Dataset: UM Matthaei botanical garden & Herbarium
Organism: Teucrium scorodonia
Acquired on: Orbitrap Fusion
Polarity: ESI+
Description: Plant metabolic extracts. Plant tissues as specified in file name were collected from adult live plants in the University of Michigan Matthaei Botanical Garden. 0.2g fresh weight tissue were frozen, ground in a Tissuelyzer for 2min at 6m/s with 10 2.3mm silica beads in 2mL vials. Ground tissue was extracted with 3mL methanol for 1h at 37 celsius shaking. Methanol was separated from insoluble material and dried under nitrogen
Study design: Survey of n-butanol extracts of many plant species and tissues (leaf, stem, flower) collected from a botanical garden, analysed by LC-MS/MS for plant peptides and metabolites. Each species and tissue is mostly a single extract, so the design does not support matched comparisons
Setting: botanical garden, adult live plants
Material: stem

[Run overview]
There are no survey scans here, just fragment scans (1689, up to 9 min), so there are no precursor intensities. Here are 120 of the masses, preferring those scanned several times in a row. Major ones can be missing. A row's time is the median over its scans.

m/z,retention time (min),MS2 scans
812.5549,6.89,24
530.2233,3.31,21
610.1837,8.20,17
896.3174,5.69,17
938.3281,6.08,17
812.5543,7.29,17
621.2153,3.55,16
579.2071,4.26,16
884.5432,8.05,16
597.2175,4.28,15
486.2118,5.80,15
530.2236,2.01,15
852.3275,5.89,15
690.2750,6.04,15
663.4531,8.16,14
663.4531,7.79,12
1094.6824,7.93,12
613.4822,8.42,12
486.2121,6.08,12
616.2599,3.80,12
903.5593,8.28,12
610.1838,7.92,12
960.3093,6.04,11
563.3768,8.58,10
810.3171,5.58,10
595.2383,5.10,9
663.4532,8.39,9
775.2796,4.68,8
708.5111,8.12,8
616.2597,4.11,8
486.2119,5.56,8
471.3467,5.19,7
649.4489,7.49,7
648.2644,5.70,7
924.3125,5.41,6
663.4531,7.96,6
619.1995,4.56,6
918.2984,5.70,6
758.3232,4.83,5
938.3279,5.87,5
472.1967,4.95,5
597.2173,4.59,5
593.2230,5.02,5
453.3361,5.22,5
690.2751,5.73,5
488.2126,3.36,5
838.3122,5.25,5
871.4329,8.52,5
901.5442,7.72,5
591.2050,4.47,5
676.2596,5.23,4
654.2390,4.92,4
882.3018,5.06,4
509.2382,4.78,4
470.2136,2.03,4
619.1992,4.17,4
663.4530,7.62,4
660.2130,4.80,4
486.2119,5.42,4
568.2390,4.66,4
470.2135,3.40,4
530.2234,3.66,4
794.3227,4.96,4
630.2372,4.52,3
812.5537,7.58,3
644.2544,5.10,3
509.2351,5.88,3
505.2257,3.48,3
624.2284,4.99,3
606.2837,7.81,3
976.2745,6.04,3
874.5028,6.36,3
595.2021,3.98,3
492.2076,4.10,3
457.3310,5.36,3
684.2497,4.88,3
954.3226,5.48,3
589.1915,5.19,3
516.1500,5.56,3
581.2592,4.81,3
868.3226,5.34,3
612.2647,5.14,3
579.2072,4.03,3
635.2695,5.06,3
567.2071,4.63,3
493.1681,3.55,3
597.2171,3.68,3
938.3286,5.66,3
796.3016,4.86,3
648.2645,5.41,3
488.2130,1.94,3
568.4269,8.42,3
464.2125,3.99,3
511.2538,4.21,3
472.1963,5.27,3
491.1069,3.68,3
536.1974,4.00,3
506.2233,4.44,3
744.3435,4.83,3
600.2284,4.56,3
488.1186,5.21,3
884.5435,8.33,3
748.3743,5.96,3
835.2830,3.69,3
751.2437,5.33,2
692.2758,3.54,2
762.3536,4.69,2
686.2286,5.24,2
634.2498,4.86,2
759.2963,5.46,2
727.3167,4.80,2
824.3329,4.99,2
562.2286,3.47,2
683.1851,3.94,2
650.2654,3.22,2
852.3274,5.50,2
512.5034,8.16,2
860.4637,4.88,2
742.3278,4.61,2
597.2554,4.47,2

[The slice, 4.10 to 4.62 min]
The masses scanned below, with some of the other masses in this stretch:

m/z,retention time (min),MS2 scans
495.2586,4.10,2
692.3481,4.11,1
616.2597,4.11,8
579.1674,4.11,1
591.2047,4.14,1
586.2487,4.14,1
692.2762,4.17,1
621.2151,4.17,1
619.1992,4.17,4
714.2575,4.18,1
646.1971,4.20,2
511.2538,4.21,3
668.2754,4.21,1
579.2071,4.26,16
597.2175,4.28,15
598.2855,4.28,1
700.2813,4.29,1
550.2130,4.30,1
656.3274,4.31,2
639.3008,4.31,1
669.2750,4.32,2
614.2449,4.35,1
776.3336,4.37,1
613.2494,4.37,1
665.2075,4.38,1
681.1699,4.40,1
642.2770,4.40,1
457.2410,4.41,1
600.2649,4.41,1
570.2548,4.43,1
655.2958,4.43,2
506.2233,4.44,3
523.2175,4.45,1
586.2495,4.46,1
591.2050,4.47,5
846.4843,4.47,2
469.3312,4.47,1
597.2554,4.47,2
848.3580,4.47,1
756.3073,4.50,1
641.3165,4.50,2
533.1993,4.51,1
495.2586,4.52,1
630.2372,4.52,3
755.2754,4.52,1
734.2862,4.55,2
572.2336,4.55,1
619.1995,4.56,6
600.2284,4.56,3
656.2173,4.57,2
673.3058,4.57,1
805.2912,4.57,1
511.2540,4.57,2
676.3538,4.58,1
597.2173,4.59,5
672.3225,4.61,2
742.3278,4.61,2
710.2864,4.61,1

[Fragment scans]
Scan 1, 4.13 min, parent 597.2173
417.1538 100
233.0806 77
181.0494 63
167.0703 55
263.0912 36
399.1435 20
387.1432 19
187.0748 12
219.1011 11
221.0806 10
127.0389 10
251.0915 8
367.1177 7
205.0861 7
[M+H]+ of C28H36O14; a weak lead is COc1cc(C(=O)C2COC(c3cc(OC)c(OC4OC(CO)C(O)C(O)C4O)c(OC)c3)C2CO)cc(OC)c1O or something close to it. Class: Lignan glycosides.
Assigned peaks: 127.0389 C6H7O3+; 167.0703 C9H11O3+; 181.0494 C9H9O4+; 187.0748 C12H11O2+; 205.0861 C12H13O3+; 219.1011 C13H15O3+; 221.0806 C12H13O4+; 233.0806 C13H13O4+; 251.0915 C13H15O5+; 263.0912 C14H15O5+; 387.1432 C21H23O7+; 399.1435 C22H23O7+; 417.1538 C22H25O8+

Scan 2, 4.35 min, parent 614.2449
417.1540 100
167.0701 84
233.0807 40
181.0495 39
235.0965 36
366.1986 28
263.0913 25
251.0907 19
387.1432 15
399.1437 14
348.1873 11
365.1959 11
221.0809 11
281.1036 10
This mass peaks at the same time as that of scan 1, and together they fit one molecule, C28H36O14, as [M+H]+ there and [M+NH4]+ here. [M+NH4]+ of C28H36O14; a weak lead is COc1cc(C(=O)C2COC(c3cc(OC)c(OC4OC(CO)C(O)C(O)C4O)c(OC)c3)C2CO)cc(OC)c1O or something close to it. Class: Lignan glycosides.
Assigned peaks: 167.0701 C9H11O3+; 181.0495 C9H9O4+; 221.0809 C12H13O4+; 233.0807 C13H13O4+; 235.0965 C13H15O4+; 251.0907 C13H15O5+; 263.0913 C14H15O5+; 281.1036 C14H17O6+; 365.1959 C20H29O6+; 366.1986 C27H26O+•; 387.1432 C21H23O7+; 417.1540 C22H25O8+

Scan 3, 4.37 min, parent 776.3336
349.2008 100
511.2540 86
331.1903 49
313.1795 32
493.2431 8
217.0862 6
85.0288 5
Ion formula probably C35H54NO18+.
Assigned peaks: 85.0288 C4H5O2+; 217.0862 C13H13O3+; 313.1795 C20H25O3+; 331.1903 C20H27O4+; 349.2008 C20H29O5+; 493.2431 C26H37O9+; 511.2540 C26H39O10+

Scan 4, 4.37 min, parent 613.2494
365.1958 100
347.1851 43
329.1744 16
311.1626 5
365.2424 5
Ion formula probably C29H41O14+.
Assigned peaks: 329.1744 C20H25O4+; 347.1851 C20H27O5+; 365.1958 C20H29O6+

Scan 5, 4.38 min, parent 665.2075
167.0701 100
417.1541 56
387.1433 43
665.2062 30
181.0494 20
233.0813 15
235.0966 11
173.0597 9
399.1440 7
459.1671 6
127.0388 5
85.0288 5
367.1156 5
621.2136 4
Ion C31H37O16+, likely [M+H]+ of C31H36O16; structure open. Class: Lignan glycosides.
Assigned peaks: 85.0288 C4H5O2+; 127.0388 C6H7O3+; 167.0701 C9H11O3+; 173.0597 C11H9O2+; 181.0494 C9H9O4+; 233.0813 C13H13O4+; 235.0966 C13H15O4+; 387.1433 C21H23O7+; 399.1440 C22H23O7+; 417.1541 C22H25O8+; 459.1671 C24H27O9+; 665.2062 C31H37O16+ (precursor)

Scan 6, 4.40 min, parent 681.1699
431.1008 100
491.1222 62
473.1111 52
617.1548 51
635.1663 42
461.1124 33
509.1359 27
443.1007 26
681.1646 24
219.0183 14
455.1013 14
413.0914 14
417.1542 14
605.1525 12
Tentative formulas, best first: C36H29N2O12+, score 0.10. Mass differences fit CH2O2 to 635.1663, CH2O2 + H2O to 617.1548.

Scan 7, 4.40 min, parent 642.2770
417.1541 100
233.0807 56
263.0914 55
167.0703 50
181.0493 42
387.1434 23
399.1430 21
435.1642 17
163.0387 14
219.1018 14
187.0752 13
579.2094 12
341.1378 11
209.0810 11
Ion formula probably C30H44NO14+. This scan alone may not settle the call.
Assigned peaks: 163.0387 C9H7O3+; 167.0703 C9H11O3+; 181.0493 C9H9O4+; 187.0752 C12H11O2+; 209.0810 C11H13O4+; 219.1018 C13H15O3+; 233.0807 C13H13O4+; 263.0914 C14H15O5+; 341.1378 C20H21O5+; 387.1434 C21H23O7+; 417.1541 C22H25O8+; 435.1642 C22H27O9+; 579.2094 C28H35O13+

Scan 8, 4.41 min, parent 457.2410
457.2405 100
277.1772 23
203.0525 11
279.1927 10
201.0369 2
Ion C21H38NaO9+, likely [M+Na]+ of C21H38O9; structure open.
Assigned peaks: 201.0369 C6H10NaO6+; 203.0525 C6H12NaO6+; 277.1772 C15H26NaO3+; 279.1927 C15H28NaO3+; 457.2405 C21H38NaO9+ (precursor)

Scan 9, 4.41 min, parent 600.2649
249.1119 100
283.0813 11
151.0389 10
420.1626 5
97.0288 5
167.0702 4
[M+NH4]+ of C28H38O13; a weak lead is Lyoniresinol 9'-glucoside, COc1cc(C2c3c(cc(OC)c(O)c3OC)CC(CO)C2COC2OC(CO)C(O)C(O)C2O)cc(OC)c1O or something close to it.
Assigned peaks: 97.0288 C5H5O2+; 151.0389 C8H7O3+; 167.0702 C9H11O3+; 249.1119 C14H17O4+; 283.0813 C13H15O7+
Possible structures for C28H38O13 [M+NH4]+ (probability): 19% Lyoniresinol 9'-glucoside, COc1cc(C2c3c(cc(OC)c(O)c3OC)CC(CO)C2COC2OC(CO)C(O)C(O)C2O)cc(OC)c1O; 81% other

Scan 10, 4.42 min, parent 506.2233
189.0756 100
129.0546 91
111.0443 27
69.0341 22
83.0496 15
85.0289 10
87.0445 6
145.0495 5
Ion C22H36NO12+, likely [M+NH4]+ of C22H32O12; structure open.
Assigned peaks: 69.0341 C4H5O+; 83.0496 C5H7O+; 85.0289 C4H5O2+; 87.0445 C4H7O2+; 111.0443 C6H7O2+; 129.0546 C6H9O3+; 145.0495 C6H9O4+; 189.0756 C8H13O5+

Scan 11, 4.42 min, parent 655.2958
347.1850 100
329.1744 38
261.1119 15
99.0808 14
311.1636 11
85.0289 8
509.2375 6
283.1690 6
Ion C32H47O14+, likely [M+H]+ of C32H46O14; structure open.
Assigned peaks: 85.0289 C4H5O2+; 99.0808 C6H11O+; 261.1119 C15H17O4+; 283.1690 C19H23O2+; 311.1636 C20H23O3+; 329.1744 C20H25O4+; 347.1850 C20H27O5+; 509.2375 C26H37O10+

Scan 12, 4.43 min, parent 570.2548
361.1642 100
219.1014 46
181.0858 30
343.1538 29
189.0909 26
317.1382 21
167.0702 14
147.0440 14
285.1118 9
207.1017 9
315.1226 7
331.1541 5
[M+NH4]+ of C27H36O12; a weak lead is COc1cc(C2Oc3c(OC)cc(CCCO)cc3C2COC2OC(CO)C(O)C(O)C2O)cc(OC)c1O or something close to it. Class: 2-arylbenzofuran flavonoids.
Assigned peaks: 147.0440 C9H7O2+; 167.0702 C9H11O3+; 181.0858 C10H13O3+; 189.0909 C12H13O2+; 207.1017 C12H15O3+; 219.1014 C13H15O3+; 285.1118 C17H17O4+; 315.1226 C18H19O5+; 317.1382 C18H21O5+; 331.1541 C19H23O5+; 343.1538 C20H23O5+; 361.1642 C20H25O6+

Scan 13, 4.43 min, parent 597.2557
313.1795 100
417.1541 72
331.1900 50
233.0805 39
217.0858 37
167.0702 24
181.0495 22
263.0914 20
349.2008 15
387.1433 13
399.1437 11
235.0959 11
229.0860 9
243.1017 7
Ion formula probably C29H41O13+.
Assigned peaks: 167.0702 C9H11O3+; 181.0495 C9H9O4+; 217.0858 C13H13O3+; 229.0860 C14H13O3+; 233.0805 C13H13O4+; 235.0959 C13H15O4+; 243.1017 C15H15O3+; 263.0914 C14H15O5+; 313.1795 C20H25O3+; 331.1900 C20H27O4+; 349.2008 C20H29O5+; 387.1433 C21H23O7+; 417.1541 C22H25O8+

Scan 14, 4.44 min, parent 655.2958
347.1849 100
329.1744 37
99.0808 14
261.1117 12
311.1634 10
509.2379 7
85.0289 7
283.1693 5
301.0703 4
Ion C32H47O14+, likely [M+H]+ of C32H46O14; structure open.
Assigned peaks: 85.0289 C4H5O2+; 99.0808 C6H11O+; 261.1117 C15H17O4+; 283.1693 C19H23O2+; 301.0703 C16H13O6+; 311.1634 C20H23O3+; 329.1744 C20H25O4+; 347.1849 C20H27O5+; 509.2379 C26H37O10+

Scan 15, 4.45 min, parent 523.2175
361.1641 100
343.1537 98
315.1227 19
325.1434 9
The ion is C26H35O11+.
Assigned peaks: 315.1227 C18H19O5+; 325.1434 C20H21O4+; 343.1537 C20H23O5+; 361.1641 C20H25O6+

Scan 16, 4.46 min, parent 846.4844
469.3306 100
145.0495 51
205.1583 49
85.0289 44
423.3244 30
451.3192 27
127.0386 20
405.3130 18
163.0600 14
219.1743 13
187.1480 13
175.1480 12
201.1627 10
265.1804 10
Ion C42H72NO16+, likely [M+NH4]+ of C42H68O16; structure open. Class: Prenol lipids.
Assigned peaks: 85.0289 C4H5O2+; 127.0386 C6H7O3+; 145.0495 C6H9O4+; 163.0600 C6H11O5+; 175.1480 C13H19+; 187.1480 C14H19+; 205.1583 C14H21O+; 219.1743 C15H23O+; 265.1804 C16H25O3+; 423.3244 C29H43O2+; 451.3192 C30H43O3+; 469.3306 C30H45O4+

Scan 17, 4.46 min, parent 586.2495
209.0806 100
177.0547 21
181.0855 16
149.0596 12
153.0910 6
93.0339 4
[M+NH4]+ of C27H36O13; a weak lead is Citrusin B, COc1cc(C(O)C(CO)Oc2c(OC)cc(C=CCO)cc2OC)ccc1OC1OC(CO)C(O)C(O)C1O or something close to it.
Assigned peaks: 93.0339 C6H5O+; 149.0596 C9H9O2+; 153.0910 C9H13O2+; 177.0547 C10H9O3+; 181.0855 C10H13O3+; 209.0806 C11H13O4+
Possible structures for C27H36O13 [M+NH4]+ (probability): 30% Citrusin B, COc1cc(C(O)C(CO)Oc2c(OC)cc(C=CCO)cc2OC)ccc1OC1OC(CO)C(O)C(O)C1O; 11% Guaiacylglycerol beta-sinapyl ether 7-O-glucoside, COc1cc(C(OC2OC(CO)C(O)C(O)C2O)C(CO)Oc2c(OC)cc(C=CCO)cc2OC)ccc1O; 3% COc1cc(C(O)C(CO)Oc2c(OC)cc(C=CCOC3OC(CO)C(O)C(O)C3O)cc2OC)ccc1O; 56% other

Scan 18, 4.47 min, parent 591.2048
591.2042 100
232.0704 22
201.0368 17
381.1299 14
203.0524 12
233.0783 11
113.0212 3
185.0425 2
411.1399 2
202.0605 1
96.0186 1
Appears at about the same time as scan 17, and the two masses fit one molecule, C27H36O13, as [M+NH4]+ there and [M+Na]+ here. So this ion is probably C27H36NaO13+.
Assigned peaks: 113.0212 C3H6NaO3+; 185.0425 C6H10NaO5+; 201.0368 C6H10NaO6+; 203.0524 C6H12NaO6+; 232.0704 C11H13NaO4+•; 381.1299 C20H22NaO6+; 411.1399 C21H24NaO7+; 591.2042 C27H36NaO13+ (precursor)

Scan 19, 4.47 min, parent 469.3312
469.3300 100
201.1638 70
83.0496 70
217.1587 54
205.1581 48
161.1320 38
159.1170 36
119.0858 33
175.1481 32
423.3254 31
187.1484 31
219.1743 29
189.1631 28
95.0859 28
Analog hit: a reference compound | C=C(C)C1CCC2(C(=O)O)CCC3(C)C(CCC4C5(C)CCC(=O)C(C)(C)C5C(O)CC43C)C12 | [M+H]+ | delta -2.0157 | -H2. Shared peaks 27, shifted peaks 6. So [M+H]+ of C30H44O4. The link is tentative.
Assigned peaks: 95.0859 C7H11+; 119.0858 C9H11+; 159.1170 C12H15+; 161.1320 C12H17+; 175.1481 C13H19+; 187.1484 C14H19+; 189.1631 C14H21+; 201.1638 C15H21+; 205.1581 C14H21O+; 217.1587 C15H21O+; 219.1743 C15H23O+; 469.3300 C30H45O4+ (precursor)

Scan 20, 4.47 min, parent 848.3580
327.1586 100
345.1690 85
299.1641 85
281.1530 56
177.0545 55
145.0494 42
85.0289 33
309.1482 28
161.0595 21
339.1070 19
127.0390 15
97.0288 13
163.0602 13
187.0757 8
By mass alone: 127.0390 C6H7O3+, 97.0288 C5H5O2+, 85.0289 C4H5O2+.

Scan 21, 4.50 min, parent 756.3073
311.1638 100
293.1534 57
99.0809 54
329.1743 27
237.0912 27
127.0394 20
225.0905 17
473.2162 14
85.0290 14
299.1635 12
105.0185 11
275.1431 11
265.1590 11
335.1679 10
Ion C35H50NO17+, likely [M+NH4]+ of C35H46O17; structure open.
Assigned peaks: 85.0290 C4H5O2+; 99.0809 C6H11O+; 105.0185 C3H5O4+; 127.0394 C6H7O3+; 225.0905 C15H13O2+; 237.0912 C16H13O2+; 265.1590 C19H21O+; 275.1431 C20H19O+; 293.1534 C20H21O2+; 299.1635 C19H23O3+; 311.1638 C20H23O3+; 329.1743 C20H25O4+; 473.2162 C26H33O8+

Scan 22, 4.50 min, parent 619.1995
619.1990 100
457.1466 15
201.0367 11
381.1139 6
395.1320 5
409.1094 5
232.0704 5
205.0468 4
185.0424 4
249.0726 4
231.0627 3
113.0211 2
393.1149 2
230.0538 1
Ion formula probably C28H36NaO14+.
Assigned peaks: 113.0211 C3H6NaO3+; 185.0424 C6H10NaO5+; 201.0367 C6H10NaO6+; 205.0468 C9H10NaO4+; 231.0627 C11H12NaO4+; 232.0704 C11H13NaO4+•; 249.0726 C11H14NaO5+; 393.1149 C17H22NaO9+; 409.1094 C17H22NaO10+; 457.1466 C22H26NaO9+; 619.1990 C28H36NaO14+ (precursor)

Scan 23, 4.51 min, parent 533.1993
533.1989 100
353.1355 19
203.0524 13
Ion C25H34NaO11+, likely [M+Na]+ of C25H34O11; structure open.
Assigned peaks: 203.0524 C6H12NaO6+; 353.1355 C19H22NaO5+; 533.1989 C25H34NaO11+ (precursor)
Possible structures for C25H34O11 [M+Na]+ (probability): 15% C=C1CC23CC1(O)CCC2C12CC(OC4OC(CO)C(O)C(O)C4O)CC(C)(C(=O)O1)C2C3C(=O)O; 5% C=C1CC23CC1(O)CCC2C12CCC(OC4OC(CO)C(O)C(O)C4O)C(C)(C(=O)O1)C2C3C(=O)O; 3% C=C1CC23CC1CCC2C12CC(OC4OC(CO)C(O)C(O)C4O)C(O)C(C)(C(=O)O1)C2C3C(=O)O; 77% other

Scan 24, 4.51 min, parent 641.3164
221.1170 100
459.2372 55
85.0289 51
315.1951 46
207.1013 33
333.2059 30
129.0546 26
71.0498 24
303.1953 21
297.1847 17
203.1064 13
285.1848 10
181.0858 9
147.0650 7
The ion is C32H49O13+.
Assigned peaks: 71.0498 C4H7O+; 85.0289 C4H5O2+; 129.0546 C6H9O3+; 147.0650 C6H11O4+; 181.0858 C10H13O3+; 203.1064 C13H15O2+; 207.1013 C12H15O3+; 221.1170 C13H17O3+; 285.1848 C19H25O2+; 297.1847 C20H25O2+; 303.1953 C19H27O3+; 315.1951 C20H27O3+; 333.2059 C20H29O4+; 459.2372 C26H35O7+

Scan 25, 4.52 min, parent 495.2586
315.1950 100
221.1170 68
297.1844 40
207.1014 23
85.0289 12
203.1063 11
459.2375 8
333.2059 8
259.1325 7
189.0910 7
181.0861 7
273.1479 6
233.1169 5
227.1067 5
The ion is C26H39O9+.
Assigned peaks: 85.0289 C4H5O2+; 181.0861 C10H13O3+; 189.0910 C12H13O2+; 203.1063 C13H15O2+; 207.1014 C12H15O3+; 221.1170 C13H17O3+; 227.1067 C15H15O2+; 233.1169 C14H17O3+; 259.1325 C16H19O3+; 273.1479 C17H21O3+; 297.1844 C20H25O2+; 315.1950 C20H27O3+; 333.2059 C20H29O4+; 459.2375 C26H35O7+

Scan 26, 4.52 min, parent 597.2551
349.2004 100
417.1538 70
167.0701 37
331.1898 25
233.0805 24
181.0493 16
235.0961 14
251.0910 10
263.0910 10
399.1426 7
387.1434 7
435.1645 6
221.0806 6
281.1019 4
Ion formula probably C29H41O13+.
Assigned peaks: 167.0701 C9H11O3+; 181.0493 C9H9O4+; 221.0806 C12H13O4+; 233.0805 C13H13O4+; 235.0961 C13H15O4+; 251.0910 C13H15O5+; 263.0910 C14H15O5+; 281.1019 C14H17O6+; 331.1898 C20H27O4+; 349.2004 C20H29O5+; 387.1434 C21H23O7+; 417.1538 C22H25O8+; 435.1645 C22H27O9+

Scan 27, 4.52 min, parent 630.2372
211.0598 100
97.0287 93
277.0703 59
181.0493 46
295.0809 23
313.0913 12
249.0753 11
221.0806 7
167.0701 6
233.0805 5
Ion C28H40NO15+, likely [M+NH4]+ of C28H36O15; structure open. Class: Tannins.
Assigned peaks: 97.0287 C5H5O2+; 167.0701 C9H11O3+; 181.0493 C9H9O4+; 211.0598 C10H11O5+; 221.0806 C12H13O4+; 233.0805 C13H13O4+; 249.0753 C13H13O5+; 277.0703 C14H13O6+; 295.0809 C14H15O7+; 313.0913 C14H17O8+
Possible structures for C28H36O15 [M+NH4]+ (probability): 24% COc1cc(C(=O)OCC2(O)COC(OC3C(OCCc4ccc(O)cc4)OC(CO)C(O)C3O)C2O)cc(OC)c1O; 19% Eryciboside h, COc1cc(C(=O)OCC2(O)COC(OCC3OC(OCCc4ccc(O)cc4)C(O)C(O)C3O)C2O)cc(OC)c1O; 57% other

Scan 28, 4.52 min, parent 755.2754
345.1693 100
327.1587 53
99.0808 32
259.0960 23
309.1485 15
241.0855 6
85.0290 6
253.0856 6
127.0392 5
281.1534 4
Ion formula probably C35H47O18+.
Assigned peaks: 85.0290 C4H5O2+; 99.0808 C6H11O+; 127.0392 C6H7O3+; 241.0855 C15H13O3+; 253.0856 C16H13O3+; 259.0960 C15H15O4+; 281.1534 C19H21O2+; 309.1485 C20H21O3+; 327.1587 C20H23O4+; 345.1693 C20H25O5+

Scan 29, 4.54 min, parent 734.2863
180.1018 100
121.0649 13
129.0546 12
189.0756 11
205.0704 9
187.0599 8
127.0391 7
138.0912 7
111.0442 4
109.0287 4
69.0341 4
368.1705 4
Ion formula probably C32H48NO18+. Class: Saccharolipids. This scan alone may not settle the call.
Assigned peaks: 69.0341 C4H5O+; 109.0287 C6H5O2+; 111.0442 C6H7O2+; 121.0649 C8H9O+; 127.0391 C6H7O3+; 129.0546 C6H9O3+; 180.1018 C10H14NO2+; 187.0599 C8H11O5+; 189.0756 C8H13O5+; 205.0704 C8H13O6+; 368.1705 C18H26NO7+

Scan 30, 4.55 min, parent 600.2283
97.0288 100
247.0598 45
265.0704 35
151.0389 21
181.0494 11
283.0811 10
[M+NH4]+ of C27H34O14; a weak lead is COc1cc(C(=O)OCC2(O)COC(OC3C(OCCc4ccc(O)cc4)OC(CO)C(O)C3O)C2O)ccc1O or something close to it. Class: Tannins.
Assigned peaks: 97.0288 C5H5O2+; 151.0389 C8H7O3+; 181.0494 C9H9O4+; 247.0598 C13H11O5+; 265.0704 C13H13O6+; 283.0811 C13H15O7+
Possible structures for C27H34O14 [M+NH4]+ (probability): 34% COc1cc(C(=O)OCC2(O)COC(OC3C(OCCc4ccc(O)cc4)OC(CO)C(O)C3O)C2O)ccc1O; 6% COc1cc(C(=O)OCC2(O)COC(OCC3OC(OCCc4ccc(O)cc4)C(O)C(O)C3O)C2O)ccc1O (in silico); 60% other

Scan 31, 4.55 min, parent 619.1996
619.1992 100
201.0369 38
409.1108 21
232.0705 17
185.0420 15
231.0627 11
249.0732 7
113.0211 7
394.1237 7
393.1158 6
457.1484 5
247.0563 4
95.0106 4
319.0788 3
Ion C28H36NaO14+, likely [M+Na]+ of C28H36O14; structure open.
Assigned peaks: 95.0106 C3H4NaO2+; 113.0211 C3H6NaO3+; 185.0420 C6H10NaO5+; 201.0369 C6H10NaO6+; 231.0627 C11H12NaO4+; 232.0705 C11H13NaO4+•; 249.0732 C11H14NaO5+; 319.0788 C14H16NaO7+; 393.1158 C17H22NaO9+; 394.1237 C17H23NaO9+•; 409.1108 C17H22NaO10+; 457.1484 C22H26NaO9+; 619.1992 C28H36NaO14+ (precursor)

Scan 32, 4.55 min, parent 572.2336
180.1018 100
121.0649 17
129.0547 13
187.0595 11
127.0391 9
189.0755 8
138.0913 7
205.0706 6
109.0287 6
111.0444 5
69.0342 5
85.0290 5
The ion is C26H38NO13+. Class: Organooxygen compounds.
Assigned peaks: 69.0342 C4H5O+; 85.0290 C4H5O2+; 109.0287 C6H5O2+; 111.0444 C6H7O2+; 121.0649 C8H9O+; 127.0391 C6H7O3+; 129.0547 C6H9O3+; 138.0913 C8H12NO+; 180.1018 C10H14NO2+; 187.0595 C8H11O5+; 189.0755 C8H13O5+; 205.0706 C8H13O6+

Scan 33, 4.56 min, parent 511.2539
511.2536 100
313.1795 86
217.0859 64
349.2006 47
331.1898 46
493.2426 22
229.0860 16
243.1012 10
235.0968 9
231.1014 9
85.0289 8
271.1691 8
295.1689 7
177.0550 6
The ion is C26H39O10+. Class: Prenol lipids.
Assigned peaks: 85.0289 C4H5O2+; 177.0550 C10H9O3+; 217.0859 C13H13O3+; 229.0860 C14H13O3+; 231.1014 C14H15O3+; 235.0968 C13H15O4+; 243.1012 C15H15O3+; 271.1691 C18H23O2+; 313.1795 C20H25O3+; 331.1898 C20H27O4+; 349.2006 C20H29O5+; 493.2426 C26H37O9+; 511.2536 C26H39O10+ (precursor)

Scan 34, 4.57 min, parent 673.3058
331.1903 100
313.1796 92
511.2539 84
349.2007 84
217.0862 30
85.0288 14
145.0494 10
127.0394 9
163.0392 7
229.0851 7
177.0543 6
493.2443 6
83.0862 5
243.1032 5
[M+H]+ of C32H48O15; a weak lead is CC(O)Cc1cc2c(c(O)c1OC1OC(CO)C(O)C(O)C1OC1OC(CO)C(O)C(O)C1O)C1(C)CCC(O)C(C)(C)C1CC2=O or something close to it. Class: Prenol lipids.
Assigned peaks: 83.0862 C6H11+; 85.0288 C4H5O2+; 127.0394 C6H7O3+; 145.0494 C6H9O4+; 163.0392 C9H7O3+; 177.0543 C10H9O3+; 217.0862 C13H13O3+; 229.0851 C14H13O3+; 313.1796 C20H25O3+; 331.1903 C20H27O4+; 349.2007 C20H29O5+; 493.2443 C26H37O9+; 511.2539 C26H39O10+
Possible structures for C32H48O15 [M+H]+ (probability): 31% CC(O)Cc1cc2c(c(O)c1OC1OC(CO)C(O)C(O)C1OC1OC(CO)C(O)C(O)C1O)C1(C)CCC(O)C(C)(C)C1CC2=O; 16% CC(O)Cc1cc2c(c(O)c1OC1OC(CO)C(O)C(O)C1O)C1(C)CCC(OC3OC(CO)C(O)C(O)C3O)C(C)(C)C1CC2=O; 53% other

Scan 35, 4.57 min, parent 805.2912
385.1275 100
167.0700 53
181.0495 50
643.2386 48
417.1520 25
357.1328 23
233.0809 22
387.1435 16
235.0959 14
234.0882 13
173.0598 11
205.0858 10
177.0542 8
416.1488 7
The ion is C39H49O18+. Class: Lignan glycosides.
Assigned peaks: 167.0700 C9H11O3+; 173.0598 C11H9O2+; 177.0542 C10H9O3+; 181.0495 C9H9O4+; 205.0858 C12H13O3+; 233.0809 C13H13O4+; 234.0882 C13H14O4+•; 235.0959 C13H15O4+; 357.1328 C20H21O6+; 385.1275 C21H21O7+; 387.1435 C21H23O7+; 643.2386 C33H39O13+

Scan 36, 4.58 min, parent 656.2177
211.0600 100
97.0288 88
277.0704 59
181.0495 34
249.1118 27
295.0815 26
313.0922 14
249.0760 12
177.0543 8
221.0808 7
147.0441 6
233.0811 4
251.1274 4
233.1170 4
Ion C29H38NO16+, likely [M+NH4]+ of C29H34O16; structure open. Class: Tannins.
Assigned peaks: 97.0288 C5H5O2+; 147.0441 C9H7O2+; 177.0543 C10H9O3+; 181.0495 C9H9O4+; 211.0600 C10H11O5+; 221.0808 C12H13O4+; 233.0811 C13H13O4+; 233.1170 C14H17O3+; 249.0760 C13H13O5+; 249.1118 C14H17O4+; 251.1274 C14H19O4+; 277.0704 C14H13O6+; 295.0815 C14H15O7+; 313.0922 C14H17O8+
Possible structures for C29H34O16 [M+NH4]+ (probability): 21% COc1cc(C(=O)OCC2(O)COC(OC3C(Oc4ccc(C=CC(=O)O)cc4)OC(CO)C(O)C3O)C2O)cc(OC)c1O; 79% other

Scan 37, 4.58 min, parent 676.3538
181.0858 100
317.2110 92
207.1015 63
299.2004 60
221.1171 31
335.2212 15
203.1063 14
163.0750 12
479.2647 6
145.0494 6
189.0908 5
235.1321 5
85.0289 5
Ion C32H54NO14+, likely [M+NH4]+ of C32H50O14; structure open. Class: Prenol lipids.
Assigned peaks: 85.0289 C4H5O2+; 145.0494 C6H9O4+; 163.0750 C10H11O2+; 181.0858 C10H13O3+; 189.0908 C12H13O2+; 203.1063 C13H15O2+; 207.1015 C12H15O3+; 221.1171 C13H17O3+; 235.1321 C14H19O3+; 299.2004 C20H27O2+; 317.2110 C20H29O3+; 335.2212 C20H31O4+; 479.2647 C26H39O8+

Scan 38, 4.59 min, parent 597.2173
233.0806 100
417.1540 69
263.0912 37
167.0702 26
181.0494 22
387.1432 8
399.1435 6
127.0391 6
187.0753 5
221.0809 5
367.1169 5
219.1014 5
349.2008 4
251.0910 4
Appears at about the same time as scan 31, and the two masses fit one molecule, C28H36O14, as [M+Na]+ there and [M+H]+ here. [M+H]+ of C28H36O14; a weak lead is COc1cc(C(=O)C2COC(c3cc(OC)c(OC4OC(CO)C(O)C(O)C4O)c(OC)c3)C2CO)cc(OC)c1O or something close to it. Class: Lignan glycosides.
Assigned peaks: 127.0391 C6H7O3+; 167.0702 C9H11O3+; 181.0494 C9H9O4+; 187.0753 C12H11O2+; 219.1014 C13H15O3+; 221.0809 C12H13O4+; 233.0806 C13H13O4+; 251.0910 C13H15O5+; 263.0912 C14H15O5+; 349.2008 C20H29O5+; 387.1432 C21H23O7+; 399.1435 C22H23O7+; 417.1540 C22H25O8+

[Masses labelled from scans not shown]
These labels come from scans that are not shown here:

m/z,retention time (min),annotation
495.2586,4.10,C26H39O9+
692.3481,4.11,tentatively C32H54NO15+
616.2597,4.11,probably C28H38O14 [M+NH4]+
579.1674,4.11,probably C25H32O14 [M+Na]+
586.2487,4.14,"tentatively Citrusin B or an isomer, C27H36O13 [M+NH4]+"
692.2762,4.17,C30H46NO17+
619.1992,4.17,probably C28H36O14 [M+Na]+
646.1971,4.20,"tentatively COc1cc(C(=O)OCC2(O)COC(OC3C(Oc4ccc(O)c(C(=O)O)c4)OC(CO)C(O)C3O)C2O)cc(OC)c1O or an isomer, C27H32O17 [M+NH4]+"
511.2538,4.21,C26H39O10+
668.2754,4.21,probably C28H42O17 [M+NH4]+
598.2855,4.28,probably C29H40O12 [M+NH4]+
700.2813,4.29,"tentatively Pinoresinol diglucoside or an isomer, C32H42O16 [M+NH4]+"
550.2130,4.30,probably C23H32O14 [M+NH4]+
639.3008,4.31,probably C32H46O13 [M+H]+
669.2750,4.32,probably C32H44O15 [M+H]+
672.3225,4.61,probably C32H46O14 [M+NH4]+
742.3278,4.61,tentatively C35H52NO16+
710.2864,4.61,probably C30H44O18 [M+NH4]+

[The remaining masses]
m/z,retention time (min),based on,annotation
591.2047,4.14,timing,probably [M+Na]+ of the molecule that gives 586.2487 (tentatively Citrusin B or an isomer)
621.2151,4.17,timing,probably [M+Na]+ of the molecule that gives 616.2597 (C28H38O14)
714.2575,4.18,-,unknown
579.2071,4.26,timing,probably [M+H-H2O]+ of the molecule that gives 597.2175 (C28H36O14)
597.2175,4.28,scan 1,"tentatively COc1cc(C(=O)C2COC(c3cc(OC)c(OC4OC(CO)C(O)C(O)C4O)c(OC)c3)C2CO)cc(OC)c1O or an isomer, C28H36O14 [M+H]+"
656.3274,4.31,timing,probably [M+NH4]+ of the molecule that gives 639.3008 (C32H46O13)
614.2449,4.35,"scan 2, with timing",probably [M+NH4]+ of the molecule that gives 597.2175 (C28H36O14)
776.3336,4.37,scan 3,tentatively C35H54NO18+
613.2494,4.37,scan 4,tentatively C29H41O14+
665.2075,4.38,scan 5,probably C31H36O16 [M+H]+
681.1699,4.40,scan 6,unknown
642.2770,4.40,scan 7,tentatively C30H44NO14+
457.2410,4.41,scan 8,probably C21H38O9 [M+Na]+
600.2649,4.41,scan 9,"tentatively Lyoniresinol 9'-glucoside or an isomer, C28H38O13 [M+NH4]+"
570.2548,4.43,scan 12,"tentatively COc1cc(C2Oc3c(OC)cc(CCCO)cc3C2COC2OC(CO)C(O)C(O)C2O)cc(OC)c1O or an isomer, C27H36O12 [M+NH4]+"
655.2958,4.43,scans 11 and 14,probably C32H46O14 [M+H]+
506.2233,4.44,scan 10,probably C22H32O12 [M+NH4]+
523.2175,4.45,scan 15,C26H35O11+
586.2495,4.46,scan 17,"tentatively Citrusin B or an isomer, C27H36O13 [M+NH4]+"
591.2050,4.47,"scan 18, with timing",probably [M+Na]+ of the molecule that gives 586.2495 (tentatively Citrusin B or an isomer)
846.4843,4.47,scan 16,probably C42H68O16 [M+NH4]+
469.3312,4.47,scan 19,probably C30H44O4 [M+H]+
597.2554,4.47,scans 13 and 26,tentatively C29H41O13+
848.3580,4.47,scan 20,unknown
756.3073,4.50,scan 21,probably C35H46O17 [M+NH4]+
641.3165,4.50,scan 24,C32H49O13+
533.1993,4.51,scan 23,probably C25H34O11 [M+Na]+
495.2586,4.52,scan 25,C26H39O9+
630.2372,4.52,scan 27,probably C28H36O15 [M+NH4]+
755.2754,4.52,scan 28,tentatively C35H47O18+
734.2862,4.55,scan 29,tentatively C32H48NO18+
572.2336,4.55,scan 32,C26H38NO13+
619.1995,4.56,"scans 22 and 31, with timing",probably [M+Na]+ of the molecule that gives 597.2173 (C28H36O14)
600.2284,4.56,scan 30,"tentatively COc1cc(C(=O)OCC2(O)COC(OC3C(OCCc4ccc(O)cc4)OC(CO)C(O)C3O)C2O)ccc1O or an isomer, C27H34O14 [M+NH4]+"
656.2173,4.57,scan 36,probably C29H34O16 [M+NH4]+
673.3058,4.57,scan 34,"tentatively CC(O)Cc1cc2c(c(O)c1OC1OC(CO)C(O)C(O)C1OC1OC(CO)C(O)C(O)C1O)C1(C)CCC(O)C(C)(C)C1CC2=O or an isomer, C32H48O15 [M+H]+"
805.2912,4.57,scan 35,C39H49O18+
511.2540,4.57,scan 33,C26H39O10+
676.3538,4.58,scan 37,probably C32H50O14 [M+NH4]+
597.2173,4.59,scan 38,"tentatively COc1cc(C(=O)C2COC(c3cc(OC)c(OC4OC(CO)C(O)C(O)C4O)c(OC)c3)C2CO)cc(OC)c1O or an isomer, C28H36O14 [M+H]+"

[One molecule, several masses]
- At 4.11 min, 2 masses probably come from one molecule, C28H38O14: 616.2597 [M+NH4]+ and 621.2151 [M+Na]+.
- At 4.14 min, 2 masses probably come from one molecule, tentatively Citrusin B or an isomer (C27H36O13): 586.2487 [M+NH4]+ and 591.2047 [M+Na]+.
- At 4.28 min, 3 masses probably come from one molecule, tentatively COc1cc(C(=O)C2COC(c3cc(OC)c(OC4OC(CO)C(O)C(O)C4O)c(OC)c3)C2CO)cc(OC)c1O or an isomer (C28H36O14): 597.2175 [M+H]+, 614.2449 [M+NH4]+ and 579.2071 [M+H-H2O]+.
- At 4.31 min, 2 masses probably come from one molecule, C32H46O13: 639.3008 [M+H]+ and 656.3274 [M+NH4]+.
- At 4.46 min, 2 masses probably come from one molecule, tentatively Citrusin B or an isomer (C27H36O13): 586.2495 [M+NH4]+ and 591.2050 [M+Na]+.
- At 4.59 min, 2 masses probably come from one molecule, tentatively COc1cc(C(=O)C2COC(c3cc(OC)c(OC4OC(CO)C(O)C(O)C4O)c(OC)c3)C2CO)cc(OC)c1O or an isomer (C28H36O14): 597.2173 [M+H]+ and 619.1995 [M+Na]+.